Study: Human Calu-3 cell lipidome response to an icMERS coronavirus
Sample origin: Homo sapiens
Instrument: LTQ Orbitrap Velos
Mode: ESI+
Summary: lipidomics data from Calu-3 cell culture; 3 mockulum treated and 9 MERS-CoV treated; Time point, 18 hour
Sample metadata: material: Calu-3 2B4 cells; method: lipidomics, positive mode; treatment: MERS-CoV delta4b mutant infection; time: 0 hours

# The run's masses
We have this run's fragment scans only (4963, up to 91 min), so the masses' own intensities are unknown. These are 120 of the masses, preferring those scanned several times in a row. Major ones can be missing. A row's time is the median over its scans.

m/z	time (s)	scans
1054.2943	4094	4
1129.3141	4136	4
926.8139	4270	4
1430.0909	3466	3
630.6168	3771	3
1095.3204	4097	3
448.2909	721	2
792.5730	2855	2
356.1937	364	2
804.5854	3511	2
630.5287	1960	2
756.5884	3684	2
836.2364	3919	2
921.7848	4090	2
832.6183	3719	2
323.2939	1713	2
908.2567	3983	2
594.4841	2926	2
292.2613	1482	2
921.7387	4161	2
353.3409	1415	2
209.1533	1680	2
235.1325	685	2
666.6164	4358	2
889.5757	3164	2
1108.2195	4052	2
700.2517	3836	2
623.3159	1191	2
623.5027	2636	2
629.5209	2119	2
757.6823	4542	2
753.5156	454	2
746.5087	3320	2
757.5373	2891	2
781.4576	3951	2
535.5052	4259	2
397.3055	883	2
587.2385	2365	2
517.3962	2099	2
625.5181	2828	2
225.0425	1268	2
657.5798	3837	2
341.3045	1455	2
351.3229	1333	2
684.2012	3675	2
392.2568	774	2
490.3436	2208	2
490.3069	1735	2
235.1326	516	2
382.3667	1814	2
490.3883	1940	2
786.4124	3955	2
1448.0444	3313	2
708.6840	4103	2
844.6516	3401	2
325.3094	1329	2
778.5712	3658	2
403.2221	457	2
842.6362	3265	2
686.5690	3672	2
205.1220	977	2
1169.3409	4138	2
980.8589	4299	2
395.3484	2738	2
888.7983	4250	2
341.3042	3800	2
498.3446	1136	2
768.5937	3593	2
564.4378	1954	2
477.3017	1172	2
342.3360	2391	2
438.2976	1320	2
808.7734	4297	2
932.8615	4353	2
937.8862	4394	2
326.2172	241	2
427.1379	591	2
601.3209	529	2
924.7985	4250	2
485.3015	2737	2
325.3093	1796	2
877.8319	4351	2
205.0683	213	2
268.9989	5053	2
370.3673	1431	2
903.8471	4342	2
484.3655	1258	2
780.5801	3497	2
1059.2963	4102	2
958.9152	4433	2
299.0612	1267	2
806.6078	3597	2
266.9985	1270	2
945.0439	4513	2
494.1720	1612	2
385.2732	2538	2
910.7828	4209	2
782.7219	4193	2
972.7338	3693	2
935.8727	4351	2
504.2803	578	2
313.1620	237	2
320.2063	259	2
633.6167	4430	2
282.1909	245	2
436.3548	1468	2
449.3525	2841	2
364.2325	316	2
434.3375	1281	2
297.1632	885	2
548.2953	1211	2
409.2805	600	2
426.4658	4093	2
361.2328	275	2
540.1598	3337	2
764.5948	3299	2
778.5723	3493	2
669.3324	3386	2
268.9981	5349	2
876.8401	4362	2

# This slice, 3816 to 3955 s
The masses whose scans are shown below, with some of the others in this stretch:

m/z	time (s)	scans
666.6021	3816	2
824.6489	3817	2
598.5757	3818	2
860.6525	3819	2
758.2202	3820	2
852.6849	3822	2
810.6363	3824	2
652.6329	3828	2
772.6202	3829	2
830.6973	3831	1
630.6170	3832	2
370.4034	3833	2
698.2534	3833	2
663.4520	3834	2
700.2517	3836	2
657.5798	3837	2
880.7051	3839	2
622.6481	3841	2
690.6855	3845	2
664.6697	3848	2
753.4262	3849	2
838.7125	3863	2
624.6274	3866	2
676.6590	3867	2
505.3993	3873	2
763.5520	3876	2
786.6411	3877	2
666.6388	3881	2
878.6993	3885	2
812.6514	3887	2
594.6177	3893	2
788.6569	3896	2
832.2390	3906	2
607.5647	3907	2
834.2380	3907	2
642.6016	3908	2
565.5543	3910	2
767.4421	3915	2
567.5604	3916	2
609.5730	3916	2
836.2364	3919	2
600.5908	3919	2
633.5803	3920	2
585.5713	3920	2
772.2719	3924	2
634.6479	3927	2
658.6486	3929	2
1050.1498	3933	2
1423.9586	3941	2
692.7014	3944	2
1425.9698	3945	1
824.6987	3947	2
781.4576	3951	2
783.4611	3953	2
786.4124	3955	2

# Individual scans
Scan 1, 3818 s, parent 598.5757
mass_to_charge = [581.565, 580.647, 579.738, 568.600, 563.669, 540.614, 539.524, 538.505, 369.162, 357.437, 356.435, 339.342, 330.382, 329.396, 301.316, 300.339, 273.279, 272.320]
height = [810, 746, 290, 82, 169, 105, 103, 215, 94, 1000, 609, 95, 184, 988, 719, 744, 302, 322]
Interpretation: Best ion formula, uncertain: C37H76NO4+.

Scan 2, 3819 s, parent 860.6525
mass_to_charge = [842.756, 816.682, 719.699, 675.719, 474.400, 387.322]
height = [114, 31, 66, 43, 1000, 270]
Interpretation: The ion is C51H91NO7P+. A better scan would help confirm this. Confidence 0.91.

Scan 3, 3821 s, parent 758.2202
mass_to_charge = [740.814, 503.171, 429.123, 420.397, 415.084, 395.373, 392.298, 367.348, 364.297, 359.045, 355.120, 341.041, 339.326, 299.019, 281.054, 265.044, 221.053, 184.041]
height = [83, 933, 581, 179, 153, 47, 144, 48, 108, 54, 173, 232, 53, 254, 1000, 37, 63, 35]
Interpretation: Likely siloxane background ion. A better scan would help confirm this. Confidence 0.93.

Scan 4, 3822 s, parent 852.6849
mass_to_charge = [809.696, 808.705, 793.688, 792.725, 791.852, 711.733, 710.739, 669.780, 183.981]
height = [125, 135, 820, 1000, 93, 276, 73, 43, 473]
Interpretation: Best ion formula, uncertain: C50H95NO7P+. A better scan would help confirm this.

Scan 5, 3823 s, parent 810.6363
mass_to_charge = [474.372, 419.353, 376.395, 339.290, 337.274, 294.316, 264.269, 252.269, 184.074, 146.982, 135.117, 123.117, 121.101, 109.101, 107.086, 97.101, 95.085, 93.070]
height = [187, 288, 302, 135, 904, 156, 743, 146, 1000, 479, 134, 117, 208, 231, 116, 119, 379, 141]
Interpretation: Best ion formula, uncertain: C47H89NO7P+. Confidence 0.59.
Peak formulas, by exact mass:
- 93.070 C7H9+
- 95.085 C7H11+
- 97.101 C7H13+
- 107.086 C8H11+
- 109.101 C8H13+
- 121.101 C9H13+
- 123.117 C9H15+
- 135.117 C10H15+
- 184.074 C5H15NO4P+
- 252.269 C17H34N+
- 264.269 C18H34N+
- 294.316 C20H40N+
- 337.274 C21H37O3+
- 339.290 C21H39O3+
- 376.395 C26H50N+
- 419.353 C27H47O3+
- 474.372 C26H53NO4P+

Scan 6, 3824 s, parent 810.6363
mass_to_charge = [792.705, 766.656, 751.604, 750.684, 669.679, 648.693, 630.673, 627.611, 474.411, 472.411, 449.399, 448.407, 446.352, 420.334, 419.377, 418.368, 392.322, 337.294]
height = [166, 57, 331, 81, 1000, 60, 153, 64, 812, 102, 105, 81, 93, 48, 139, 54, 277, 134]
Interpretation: A weak lead: PE 42:2, C47H90NO8P, [M+H-H2O]+. Confidence 0.58.
Peak formulas, by exact mass:
- 418.368 C27H48NO2+
- 419.377 C27H49NO2+•
- 449.399 C29H53O3+
- 627.611 C43H79O2+
- 751.604 C45H84O6P+

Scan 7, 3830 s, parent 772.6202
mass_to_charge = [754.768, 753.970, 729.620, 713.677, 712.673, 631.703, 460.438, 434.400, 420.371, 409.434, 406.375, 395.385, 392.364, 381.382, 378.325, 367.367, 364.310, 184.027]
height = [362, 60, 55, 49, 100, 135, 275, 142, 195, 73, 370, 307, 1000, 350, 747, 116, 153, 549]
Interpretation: A weak lead: PC 36:0, C44H88NO8P, [M+H-H2O]+.

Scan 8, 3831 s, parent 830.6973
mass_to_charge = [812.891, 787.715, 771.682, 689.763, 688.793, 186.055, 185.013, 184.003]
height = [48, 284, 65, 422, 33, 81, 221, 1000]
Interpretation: Best ion formula, uncertain: C48H97NO7P+.

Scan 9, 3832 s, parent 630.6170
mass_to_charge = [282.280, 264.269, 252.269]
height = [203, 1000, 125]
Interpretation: A weak lead: Cer 42:2;O2, C42H81NO3, [M+H-H2O]+. Confidence 0.67.
Peak formulas, by exact mass:
- 252.269 C17H34N+
- 264.269 C18H34N+
- 282.280 C18H36NO+

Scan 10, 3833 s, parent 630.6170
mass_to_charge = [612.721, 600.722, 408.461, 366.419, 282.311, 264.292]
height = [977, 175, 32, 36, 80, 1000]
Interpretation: The ion is C42H80NO2+. A better scan would help confirm this. Some main peaks are unassigned, so the spectrum may be mixed.

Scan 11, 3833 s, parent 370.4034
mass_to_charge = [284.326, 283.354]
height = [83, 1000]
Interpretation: The ion is C24H52NO+. A better scan would help confirm this. Some main peaks are unassigned, so the spectrum may be mixed.

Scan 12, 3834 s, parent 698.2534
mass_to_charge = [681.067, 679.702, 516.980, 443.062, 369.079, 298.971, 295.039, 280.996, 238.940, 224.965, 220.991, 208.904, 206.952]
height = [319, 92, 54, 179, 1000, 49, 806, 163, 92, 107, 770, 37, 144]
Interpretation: Likely siloxane background ion. A better scan would help confirm this. Confidence 0.93.

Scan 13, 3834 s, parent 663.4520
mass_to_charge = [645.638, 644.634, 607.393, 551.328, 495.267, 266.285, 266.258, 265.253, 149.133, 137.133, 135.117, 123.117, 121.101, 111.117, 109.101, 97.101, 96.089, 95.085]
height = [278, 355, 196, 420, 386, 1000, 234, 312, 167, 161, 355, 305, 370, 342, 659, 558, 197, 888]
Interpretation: The ion is C42H64O4P+. A better scan would help confirm this. Confidence 0.95.
Peak formulas, by exact mass:
- 95.085 C7H11+
- 97.101 C7H13+
- 109.101 C8H13+
- 111.117 C8H15+
- 121.101 C9H13+
- 123.117 C9H15+
- 135.117 C10H15+
- 137.133 C10H17+
- 149.133 C11H17+
- 265.253 C18H33O+
- 495.267 C30H40O4P+
- 551.328 C34H48O4P+
- 607.393 C38H56O4P+

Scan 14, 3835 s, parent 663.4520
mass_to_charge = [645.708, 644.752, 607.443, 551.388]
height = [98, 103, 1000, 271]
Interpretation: The ion is C42H64O4P+. A better scan would help confirm this. Some main peaks are unassigned, so the spectrum may be mixed.

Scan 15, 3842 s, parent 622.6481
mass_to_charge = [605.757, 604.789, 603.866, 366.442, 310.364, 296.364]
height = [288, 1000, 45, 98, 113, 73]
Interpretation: The ion is C41H84NO2+. A better scan would help confirm this.

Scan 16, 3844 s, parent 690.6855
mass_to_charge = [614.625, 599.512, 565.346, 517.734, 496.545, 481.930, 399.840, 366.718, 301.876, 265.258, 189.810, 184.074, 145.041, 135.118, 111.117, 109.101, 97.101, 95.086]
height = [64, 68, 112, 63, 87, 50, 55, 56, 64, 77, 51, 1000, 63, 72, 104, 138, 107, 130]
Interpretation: By mass alone: 111.117 C8H15+, 109.101 C8H13+, 97.101 C7H13+, 95.086 C7H11+.

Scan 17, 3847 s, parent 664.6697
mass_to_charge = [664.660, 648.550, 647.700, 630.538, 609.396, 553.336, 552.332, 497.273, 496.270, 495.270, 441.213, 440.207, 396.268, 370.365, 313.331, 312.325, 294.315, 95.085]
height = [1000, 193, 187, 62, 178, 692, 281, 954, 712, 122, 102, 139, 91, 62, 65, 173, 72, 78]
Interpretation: Likely inorganic or metal-containing ion. A better scan would help confirm this. Confidence 0.78.

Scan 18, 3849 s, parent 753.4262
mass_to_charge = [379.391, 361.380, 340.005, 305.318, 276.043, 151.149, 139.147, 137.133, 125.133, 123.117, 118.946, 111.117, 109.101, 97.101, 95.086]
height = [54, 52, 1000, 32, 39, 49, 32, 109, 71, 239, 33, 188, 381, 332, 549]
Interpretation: By mass alone: 137.133 C10H17+, 125.133 C9H17+, 123.117 C9H15+, 111.117 C8H15+, 109.101 C8H13+, 97.101 C7H13+, 95.086 C7H11+.

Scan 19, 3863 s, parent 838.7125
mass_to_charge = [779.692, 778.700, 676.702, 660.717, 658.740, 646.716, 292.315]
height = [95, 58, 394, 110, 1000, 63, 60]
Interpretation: The ion is C50H96NO8+. A better scan would help confirm this.

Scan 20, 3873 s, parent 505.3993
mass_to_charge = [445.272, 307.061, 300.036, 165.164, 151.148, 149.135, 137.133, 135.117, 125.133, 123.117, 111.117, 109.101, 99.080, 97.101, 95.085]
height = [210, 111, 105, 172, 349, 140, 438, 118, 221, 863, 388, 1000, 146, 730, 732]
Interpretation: Best ion formula, uncertain: C30H53N2O4+. A better scan would help confirm this. Confidence 0.80.
Peak formulas, by exact mass:
- 95.085 C7H11+
- 97.101 C7H13+
- 99.080 C6H11O+
- 109.101 C8H13+
- 111.117 C8H15+
- 123.117 C9H15+
- 125.133 C9H17+
- 135.117 C10H15+
- 137.133 C10H17+
- 151.148 C11H19+
- 165.164 C12H21+

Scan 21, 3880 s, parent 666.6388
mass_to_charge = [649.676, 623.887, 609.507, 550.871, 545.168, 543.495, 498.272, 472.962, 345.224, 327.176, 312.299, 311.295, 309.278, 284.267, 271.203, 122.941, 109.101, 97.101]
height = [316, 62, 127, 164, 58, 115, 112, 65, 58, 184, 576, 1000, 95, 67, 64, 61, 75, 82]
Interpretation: Best ion formula, uncertain: C42H84NO4+.

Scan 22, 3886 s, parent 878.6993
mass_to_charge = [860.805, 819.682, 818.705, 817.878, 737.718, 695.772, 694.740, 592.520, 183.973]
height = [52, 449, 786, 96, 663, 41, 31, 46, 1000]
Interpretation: Best ion formula, uncertain: C52H97NO7P+. A better scan would help confirm this.

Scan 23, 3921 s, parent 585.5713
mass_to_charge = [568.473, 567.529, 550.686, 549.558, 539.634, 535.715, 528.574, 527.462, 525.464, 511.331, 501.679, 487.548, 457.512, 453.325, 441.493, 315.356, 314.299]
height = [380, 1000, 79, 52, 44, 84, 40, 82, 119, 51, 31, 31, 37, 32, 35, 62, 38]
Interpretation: Best ion formula, uncertain: C37H75O4+. What was isolated is the M+2 isotope of that ion.

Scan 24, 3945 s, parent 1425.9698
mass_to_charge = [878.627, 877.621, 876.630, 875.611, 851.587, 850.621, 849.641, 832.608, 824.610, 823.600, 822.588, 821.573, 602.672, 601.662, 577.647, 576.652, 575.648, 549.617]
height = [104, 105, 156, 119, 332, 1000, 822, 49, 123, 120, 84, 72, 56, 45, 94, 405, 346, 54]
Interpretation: Best ion formula, uncertain: C77H144NaO17P2+. A better scan would help confirm this. Some main peaks are unassigned, so the spectrum may be mixed.

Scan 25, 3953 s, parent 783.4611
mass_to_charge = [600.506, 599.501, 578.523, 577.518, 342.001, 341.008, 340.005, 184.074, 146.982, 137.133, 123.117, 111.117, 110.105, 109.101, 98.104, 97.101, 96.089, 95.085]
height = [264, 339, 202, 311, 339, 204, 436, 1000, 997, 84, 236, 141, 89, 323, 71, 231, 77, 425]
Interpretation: By mass alone: 137.133 C10H17+, 123.117 C9H15+, 111.117 C8H15+, 109.101 C8H13+, 97.101 C7H13+, 95.085 C7H11+.

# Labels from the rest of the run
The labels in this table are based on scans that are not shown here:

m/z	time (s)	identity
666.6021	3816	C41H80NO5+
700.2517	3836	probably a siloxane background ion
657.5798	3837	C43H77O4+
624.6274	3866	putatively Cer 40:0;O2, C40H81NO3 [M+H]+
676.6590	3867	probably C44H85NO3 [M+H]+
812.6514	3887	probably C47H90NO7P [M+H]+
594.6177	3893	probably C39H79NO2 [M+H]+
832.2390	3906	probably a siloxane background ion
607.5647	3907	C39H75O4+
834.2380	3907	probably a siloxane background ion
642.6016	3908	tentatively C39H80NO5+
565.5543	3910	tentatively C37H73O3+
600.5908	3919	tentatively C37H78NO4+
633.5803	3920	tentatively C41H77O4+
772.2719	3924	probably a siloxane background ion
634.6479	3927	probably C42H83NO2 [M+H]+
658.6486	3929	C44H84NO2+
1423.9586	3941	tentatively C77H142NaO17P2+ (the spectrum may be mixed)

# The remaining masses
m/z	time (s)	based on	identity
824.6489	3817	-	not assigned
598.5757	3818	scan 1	tentatively C37H76NO4+
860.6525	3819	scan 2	probably C51H91NO7P+
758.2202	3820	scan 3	probably a siloxane background ion
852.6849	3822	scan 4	tentatively C50H95NO7P+
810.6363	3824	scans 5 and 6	tentatively PE 42:2, C47H90NO8P [M+H-H2O]+
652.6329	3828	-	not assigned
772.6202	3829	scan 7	tentatively PC 36:0, C44H88NO8P [M+H-H2O]+
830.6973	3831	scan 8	tentatively C48H97NO7P+
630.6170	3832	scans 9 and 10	tentatively Cer 42:2;O2, C42H81NO3 [M+H-H2O]+
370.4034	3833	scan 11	probably C24H52NO+ (the spectrum may be mixed)
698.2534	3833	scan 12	probably a siloxane background ion
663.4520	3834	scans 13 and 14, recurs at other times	probably C42H64O4P+ (perhaps background, or a peak's tail)
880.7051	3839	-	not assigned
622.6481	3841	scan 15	probably C41H84NO2+
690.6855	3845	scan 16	not assigned
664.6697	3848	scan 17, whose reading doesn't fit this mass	not assigned
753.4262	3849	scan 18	not assigned
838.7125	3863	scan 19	probably C50H96NO8+
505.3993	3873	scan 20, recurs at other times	tentatively C30H53N2O4+ (perhaps background, or a peak's tail)
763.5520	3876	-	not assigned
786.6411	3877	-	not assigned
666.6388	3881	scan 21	tentatively C42H84NO4+
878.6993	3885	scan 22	tentatively C52H97NO7P+
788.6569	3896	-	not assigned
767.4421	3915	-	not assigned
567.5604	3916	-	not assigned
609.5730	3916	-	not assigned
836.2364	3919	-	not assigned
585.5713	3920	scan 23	perhaps an isotope peak of C37H75O4+
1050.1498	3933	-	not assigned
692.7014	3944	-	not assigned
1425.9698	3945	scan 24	tentatively C77H144NaO17P2+ (the spectrum may be mixed)
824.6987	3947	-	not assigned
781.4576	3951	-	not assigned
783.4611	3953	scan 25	not assigned
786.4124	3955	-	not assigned